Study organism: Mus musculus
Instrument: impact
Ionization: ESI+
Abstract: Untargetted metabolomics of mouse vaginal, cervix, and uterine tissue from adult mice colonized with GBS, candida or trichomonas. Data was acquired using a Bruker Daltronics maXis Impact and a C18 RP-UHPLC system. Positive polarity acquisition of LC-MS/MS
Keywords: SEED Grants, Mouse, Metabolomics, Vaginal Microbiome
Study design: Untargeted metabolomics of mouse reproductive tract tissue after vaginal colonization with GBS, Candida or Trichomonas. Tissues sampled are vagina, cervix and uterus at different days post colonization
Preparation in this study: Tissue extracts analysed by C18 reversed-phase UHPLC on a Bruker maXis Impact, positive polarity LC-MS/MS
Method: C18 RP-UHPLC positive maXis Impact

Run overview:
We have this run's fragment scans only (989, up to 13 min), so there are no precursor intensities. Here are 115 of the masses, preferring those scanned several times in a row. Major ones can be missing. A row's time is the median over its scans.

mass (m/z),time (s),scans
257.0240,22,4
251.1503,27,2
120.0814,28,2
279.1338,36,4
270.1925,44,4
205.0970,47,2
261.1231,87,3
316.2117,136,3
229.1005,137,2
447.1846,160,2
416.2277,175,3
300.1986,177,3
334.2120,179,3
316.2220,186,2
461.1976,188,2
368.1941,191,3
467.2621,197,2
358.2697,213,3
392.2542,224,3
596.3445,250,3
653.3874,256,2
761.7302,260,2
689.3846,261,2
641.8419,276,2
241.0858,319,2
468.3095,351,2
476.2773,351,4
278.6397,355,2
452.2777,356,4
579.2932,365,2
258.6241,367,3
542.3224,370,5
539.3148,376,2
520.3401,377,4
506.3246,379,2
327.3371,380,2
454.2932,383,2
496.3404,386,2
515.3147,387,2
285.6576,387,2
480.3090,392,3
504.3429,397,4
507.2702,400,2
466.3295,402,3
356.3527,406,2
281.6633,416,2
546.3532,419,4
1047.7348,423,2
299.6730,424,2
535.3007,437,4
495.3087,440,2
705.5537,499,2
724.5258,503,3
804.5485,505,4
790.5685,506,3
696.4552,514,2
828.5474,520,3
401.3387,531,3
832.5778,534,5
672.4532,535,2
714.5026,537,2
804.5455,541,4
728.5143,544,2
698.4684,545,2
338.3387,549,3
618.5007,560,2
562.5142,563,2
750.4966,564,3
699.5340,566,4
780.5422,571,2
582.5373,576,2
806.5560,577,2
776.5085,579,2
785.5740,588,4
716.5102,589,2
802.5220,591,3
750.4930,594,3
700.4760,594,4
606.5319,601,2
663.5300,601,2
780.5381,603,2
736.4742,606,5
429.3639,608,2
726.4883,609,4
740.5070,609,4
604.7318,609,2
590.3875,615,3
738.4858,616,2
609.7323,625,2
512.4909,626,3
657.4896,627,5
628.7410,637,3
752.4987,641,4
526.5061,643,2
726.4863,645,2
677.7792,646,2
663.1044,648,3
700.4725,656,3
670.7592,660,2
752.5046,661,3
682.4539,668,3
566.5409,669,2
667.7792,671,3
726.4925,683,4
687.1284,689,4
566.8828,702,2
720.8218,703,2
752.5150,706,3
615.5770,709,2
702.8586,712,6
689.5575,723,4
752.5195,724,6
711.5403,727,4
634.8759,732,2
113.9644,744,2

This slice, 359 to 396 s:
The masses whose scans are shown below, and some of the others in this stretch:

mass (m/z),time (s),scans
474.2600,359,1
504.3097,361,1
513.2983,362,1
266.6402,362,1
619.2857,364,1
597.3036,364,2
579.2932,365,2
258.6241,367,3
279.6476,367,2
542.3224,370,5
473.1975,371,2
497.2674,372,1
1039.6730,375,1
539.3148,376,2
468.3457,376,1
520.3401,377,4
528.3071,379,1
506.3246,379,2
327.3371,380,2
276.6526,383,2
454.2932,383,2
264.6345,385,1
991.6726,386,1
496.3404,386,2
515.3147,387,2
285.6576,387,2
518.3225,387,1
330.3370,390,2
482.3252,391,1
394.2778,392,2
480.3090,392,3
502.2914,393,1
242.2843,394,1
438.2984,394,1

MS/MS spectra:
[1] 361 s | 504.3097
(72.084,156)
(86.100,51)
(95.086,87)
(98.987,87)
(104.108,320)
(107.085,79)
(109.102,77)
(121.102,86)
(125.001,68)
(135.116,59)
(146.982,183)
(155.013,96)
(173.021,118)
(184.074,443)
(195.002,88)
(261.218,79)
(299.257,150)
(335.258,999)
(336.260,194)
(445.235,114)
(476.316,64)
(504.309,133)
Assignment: Fragments with one fitting formula: 121.102 C9H13+, 109.102 C8H13+, 107.085 C8H11+, 104.108 C5H14NO+, 95.086 C7H11+.

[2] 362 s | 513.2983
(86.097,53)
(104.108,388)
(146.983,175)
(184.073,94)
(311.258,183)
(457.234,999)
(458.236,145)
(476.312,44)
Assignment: Fragments with one fitting formula: 104.108 C5H14NO+, 86.097 C5H12N+.

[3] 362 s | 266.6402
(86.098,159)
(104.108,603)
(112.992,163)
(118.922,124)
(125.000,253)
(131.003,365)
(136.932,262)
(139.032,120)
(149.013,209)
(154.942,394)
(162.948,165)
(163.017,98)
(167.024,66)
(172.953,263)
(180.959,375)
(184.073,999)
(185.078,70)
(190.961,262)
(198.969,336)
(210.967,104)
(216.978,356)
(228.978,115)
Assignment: Reads as inorganic or metal-containing ion. This scan alone may not settle the call.

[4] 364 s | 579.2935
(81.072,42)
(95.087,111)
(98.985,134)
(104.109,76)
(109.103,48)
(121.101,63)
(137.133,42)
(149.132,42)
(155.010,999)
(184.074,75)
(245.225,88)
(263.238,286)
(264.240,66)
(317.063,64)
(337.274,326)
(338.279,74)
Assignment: A weak lead: LPI 18:2, C27H49O12P, [M+H-H2O]+. Another ion of the same compound would help confirm this.

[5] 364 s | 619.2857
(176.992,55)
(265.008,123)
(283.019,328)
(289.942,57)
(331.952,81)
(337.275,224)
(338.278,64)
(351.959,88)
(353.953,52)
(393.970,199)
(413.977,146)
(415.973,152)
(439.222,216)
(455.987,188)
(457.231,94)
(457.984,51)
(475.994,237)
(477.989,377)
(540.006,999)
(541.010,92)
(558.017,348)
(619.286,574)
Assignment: The ion is C27H49NaO12P+. Another ion of the same compound would help confirm this. Some main peaks are unassigned, so the spectrum may be mixed.

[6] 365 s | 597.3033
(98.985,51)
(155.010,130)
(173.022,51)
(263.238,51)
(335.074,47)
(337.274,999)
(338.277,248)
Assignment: Elutes with scan 4, and together they fit one molecule, C27H49O12P, as [M+H-H2O]+ there and [M+H]+ here. Peaks explained: 337.274 C21H37O3+, 173.022 C3H10O6P+, 155.010 C3H8O5P+. A weak lead: LPI 18:2, C27H49O12P, [M+H]+.

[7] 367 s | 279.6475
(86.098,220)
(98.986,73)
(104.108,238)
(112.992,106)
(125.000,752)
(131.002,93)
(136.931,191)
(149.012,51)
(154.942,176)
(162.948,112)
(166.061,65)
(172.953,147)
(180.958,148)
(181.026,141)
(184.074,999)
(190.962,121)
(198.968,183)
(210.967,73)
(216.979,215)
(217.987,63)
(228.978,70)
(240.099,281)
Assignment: No annotation.

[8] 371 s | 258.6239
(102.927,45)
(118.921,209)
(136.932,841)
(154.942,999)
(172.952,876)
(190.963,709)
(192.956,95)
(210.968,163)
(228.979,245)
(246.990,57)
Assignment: Reads as inorganic or metal-containing ion.

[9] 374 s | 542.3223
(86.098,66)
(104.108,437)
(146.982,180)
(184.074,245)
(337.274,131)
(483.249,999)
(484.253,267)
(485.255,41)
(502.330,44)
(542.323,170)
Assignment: Peaks explained: 483.249 C23H41NaO7P+, 104.108 C5H14NO+. C26H50NNaO7P+; most likely C26H50NO7P as [M+Na]+. No structure assigned. Class: Glycerophospholipids.

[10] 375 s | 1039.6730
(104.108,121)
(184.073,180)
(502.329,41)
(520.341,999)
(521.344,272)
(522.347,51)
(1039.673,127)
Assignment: Fragments: 502.329 C26H49NO6P+, 104.108 C5H14NO+. Ion formula probably C52H101N2O14P2+. Some main peaks are unassigned, so the spectrum may be mixed.

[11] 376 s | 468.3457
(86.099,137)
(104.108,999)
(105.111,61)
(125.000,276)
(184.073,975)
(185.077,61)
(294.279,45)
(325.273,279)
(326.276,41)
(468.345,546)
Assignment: Assigned ions: 125.000 C2H6O4P+, 104.108 C5H14NO+. Probably LPC O-15:0, C23H50NO6P, as [M+H]+.

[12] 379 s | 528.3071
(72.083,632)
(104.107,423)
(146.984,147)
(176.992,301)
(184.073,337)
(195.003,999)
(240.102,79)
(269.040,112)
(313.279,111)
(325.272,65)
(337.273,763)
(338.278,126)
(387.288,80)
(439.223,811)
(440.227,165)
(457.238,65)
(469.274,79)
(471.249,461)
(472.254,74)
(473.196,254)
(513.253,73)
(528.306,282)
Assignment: Ion formula probably C27H47NO7P+. This scan alone may not settle the call.

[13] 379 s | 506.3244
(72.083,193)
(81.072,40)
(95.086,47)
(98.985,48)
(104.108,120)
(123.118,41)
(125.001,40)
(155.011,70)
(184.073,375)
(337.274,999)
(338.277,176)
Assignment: Assigned product ions: 337.274 C21H37O3+, 104.108 C5H14NO+. Fragments are those of a lysophosphatidylcholine. Mass fits LPC 17:2, C25H48NO7P, as [M+H]+. The chain is known only by its carbons and double bonds.

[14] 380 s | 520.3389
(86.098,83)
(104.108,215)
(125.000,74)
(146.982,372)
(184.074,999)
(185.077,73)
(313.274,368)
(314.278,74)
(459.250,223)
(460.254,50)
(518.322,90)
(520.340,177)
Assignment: Assigned product ions: 313.274 C19H37O3+, 125.000 C2H6O4P+, 104.108 C5H14NO+. A weak lead: LPC 18:2, C26H50NO7P, [M+H]+.

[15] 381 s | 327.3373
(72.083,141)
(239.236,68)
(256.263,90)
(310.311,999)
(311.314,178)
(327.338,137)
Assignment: C20H43N2O+; most likely C20H42N2O as [M+H]+. No structure assigned. Class: Fatty Acyls.

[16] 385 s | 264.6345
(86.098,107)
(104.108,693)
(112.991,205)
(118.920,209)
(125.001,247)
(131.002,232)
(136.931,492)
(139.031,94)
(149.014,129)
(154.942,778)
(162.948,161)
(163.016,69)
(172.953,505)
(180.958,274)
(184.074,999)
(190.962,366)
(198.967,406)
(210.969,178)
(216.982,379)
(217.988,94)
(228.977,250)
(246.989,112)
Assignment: Reads as inorganic or metal-containing ion. This scan alone may not settle the call.

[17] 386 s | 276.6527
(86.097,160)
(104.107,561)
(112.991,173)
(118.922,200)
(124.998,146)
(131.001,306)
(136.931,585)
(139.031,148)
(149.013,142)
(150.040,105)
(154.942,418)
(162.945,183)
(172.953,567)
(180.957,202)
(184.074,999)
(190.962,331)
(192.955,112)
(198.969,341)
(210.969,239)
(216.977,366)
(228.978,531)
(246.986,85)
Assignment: Reads as inorganic or metal-containing ion. This scan alone may not settle the call.

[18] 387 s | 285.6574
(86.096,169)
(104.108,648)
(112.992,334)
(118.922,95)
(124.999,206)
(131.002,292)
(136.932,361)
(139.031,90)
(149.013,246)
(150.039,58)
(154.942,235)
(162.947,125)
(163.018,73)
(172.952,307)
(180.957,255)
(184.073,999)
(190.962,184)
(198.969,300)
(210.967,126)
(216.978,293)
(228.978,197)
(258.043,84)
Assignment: Reads as inorganic or metal-containing ion. This scan alone may not settle the call.

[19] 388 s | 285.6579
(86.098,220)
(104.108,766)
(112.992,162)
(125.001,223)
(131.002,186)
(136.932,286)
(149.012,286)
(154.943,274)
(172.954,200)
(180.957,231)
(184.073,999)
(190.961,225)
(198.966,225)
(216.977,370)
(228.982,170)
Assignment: Reads as inorganic or metal-containing ion. This scan alone may not settle the call.

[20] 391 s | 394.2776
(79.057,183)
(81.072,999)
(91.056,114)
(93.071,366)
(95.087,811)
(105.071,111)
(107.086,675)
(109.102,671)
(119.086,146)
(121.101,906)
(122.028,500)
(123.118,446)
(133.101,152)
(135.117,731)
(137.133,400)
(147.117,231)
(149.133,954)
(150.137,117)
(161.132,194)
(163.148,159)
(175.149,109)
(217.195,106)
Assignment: Fragment formulas: 149.133 C11H17+, 121.101 C9H13+. The ion is C23H40NO2S+. Class: Prenol lipids.

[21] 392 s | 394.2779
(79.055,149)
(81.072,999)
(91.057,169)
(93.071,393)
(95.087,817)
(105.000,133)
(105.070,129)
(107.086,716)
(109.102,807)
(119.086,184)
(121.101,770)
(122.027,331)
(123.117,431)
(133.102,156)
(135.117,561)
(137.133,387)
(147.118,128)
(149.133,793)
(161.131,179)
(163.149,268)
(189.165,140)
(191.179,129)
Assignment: Fragments: 149.133 C11H17+, 121.101 C9H13+, 109.102 C8H13+. The ion is C23H40NO2S+.

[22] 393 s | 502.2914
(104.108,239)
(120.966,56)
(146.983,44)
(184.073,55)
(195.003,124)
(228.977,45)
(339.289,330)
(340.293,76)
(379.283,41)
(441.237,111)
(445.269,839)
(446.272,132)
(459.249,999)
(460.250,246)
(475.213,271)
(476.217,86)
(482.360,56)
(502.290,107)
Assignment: Fragments: 459.249 C21H41NaO7P+, 445.269 C21H43NaO6P+. C23H46NNaO7P+; most likely C23H46NO7P as [M+Na]+. No structure assigned. Class: Glycerophospholipids.

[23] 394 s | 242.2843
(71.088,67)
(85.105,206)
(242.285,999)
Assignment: The ion is C16H36N+. This scan alone may not settle the call.

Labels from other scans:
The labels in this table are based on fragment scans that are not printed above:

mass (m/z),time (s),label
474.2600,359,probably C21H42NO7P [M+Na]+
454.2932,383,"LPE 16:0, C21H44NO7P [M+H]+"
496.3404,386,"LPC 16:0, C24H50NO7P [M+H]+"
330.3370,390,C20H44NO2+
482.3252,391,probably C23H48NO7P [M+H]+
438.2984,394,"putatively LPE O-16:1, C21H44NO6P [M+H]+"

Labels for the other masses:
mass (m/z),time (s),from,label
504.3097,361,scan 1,unknown
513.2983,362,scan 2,unknown
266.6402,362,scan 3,probably an inorganic or metal-containing ion
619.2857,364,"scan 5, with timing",probably [M+Na]+ of the molecule that gives 597.3036 (tentatively LPI 18:2)
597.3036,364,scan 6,"tentatively LPI 18:2, C27H49O12P [M+H]+"
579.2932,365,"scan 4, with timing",probably [M+H-H2O]+ of the molecule that gives 597.3036 (tentatively LPI 18:2)
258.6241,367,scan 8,probably an inorganic or metal-containing ion
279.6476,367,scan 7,unknown
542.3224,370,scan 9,probably C26H50NO7P [M+Na]+
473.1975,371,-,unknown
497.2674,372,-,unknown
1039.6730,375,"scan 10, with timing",probably [2M+H]+ of the molecule that gives 520.3401 (tentatively LPC 18:2)
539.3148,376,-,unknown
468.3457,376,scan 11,"likely LPC O-15:0, C23H50NO6P [M+H]+"
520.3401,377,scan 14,"tentatively LPC 18:2, C26H50NO7P [M+H]+"
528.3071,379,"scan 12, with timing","tentatively C27H47NO7P+, though it may just be [M+Na]+ of the molecule that gives 506.3246 (LPC 17:2)"
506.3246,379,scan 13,"LPC 17:2, C25H48NO7P [M+H]+"
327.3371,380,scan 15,probably C20H42N2O [M+H]+
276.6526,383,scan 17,probably an inorganic or metal-containing ion
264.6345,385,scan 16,probably an inorganic or metal-containing ion
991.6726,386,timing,probably [2M+H]+ of the molecule that gives 496.3404 (LPC 16:0)
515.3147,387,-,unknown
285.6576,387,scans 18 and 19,probably an inorganic or metal-containing ion
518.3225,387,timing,probably [M+Na]+ of the molecule that gives 496.3404 (LPC 16:0)
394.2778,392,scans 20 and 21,C23H40NO2S+
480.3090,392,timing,probably [M+H]+ of the molecule that gives 502.2914 (C23H46NO7P)
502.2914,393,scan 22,probably C23H46NO7P [M+Na]+
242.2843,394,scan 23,probably C16H36N+

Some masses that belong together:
- At 364 s, 3 masses probably come from one molecule, tentatively LPI 18:2 (C27H49O12P): 597.3036 [M+H]+, 619.2857 [M+Na]+ and 579.2932 [M+H-H2O]+.
- At 377 s, 2 masses probably come from one molecule, tentatively LPC 18:2 (C26H50NO7P): 520.3401 [M+H]+ and 1039.6730 [2M+H]+.
- At 386 s, 3 masses probably come from one molecule, LPC 16:0 (C24H50NO7P): 496.3404 [M+H]+, 518.3225 [M+Na]+ and 991.6726 [2M+H]+.
- At 393 s, 2 masses probably come from one molecule, C23H46NO7P: 502.2914 [M+Na]+ and 480.3090 [M+H]+.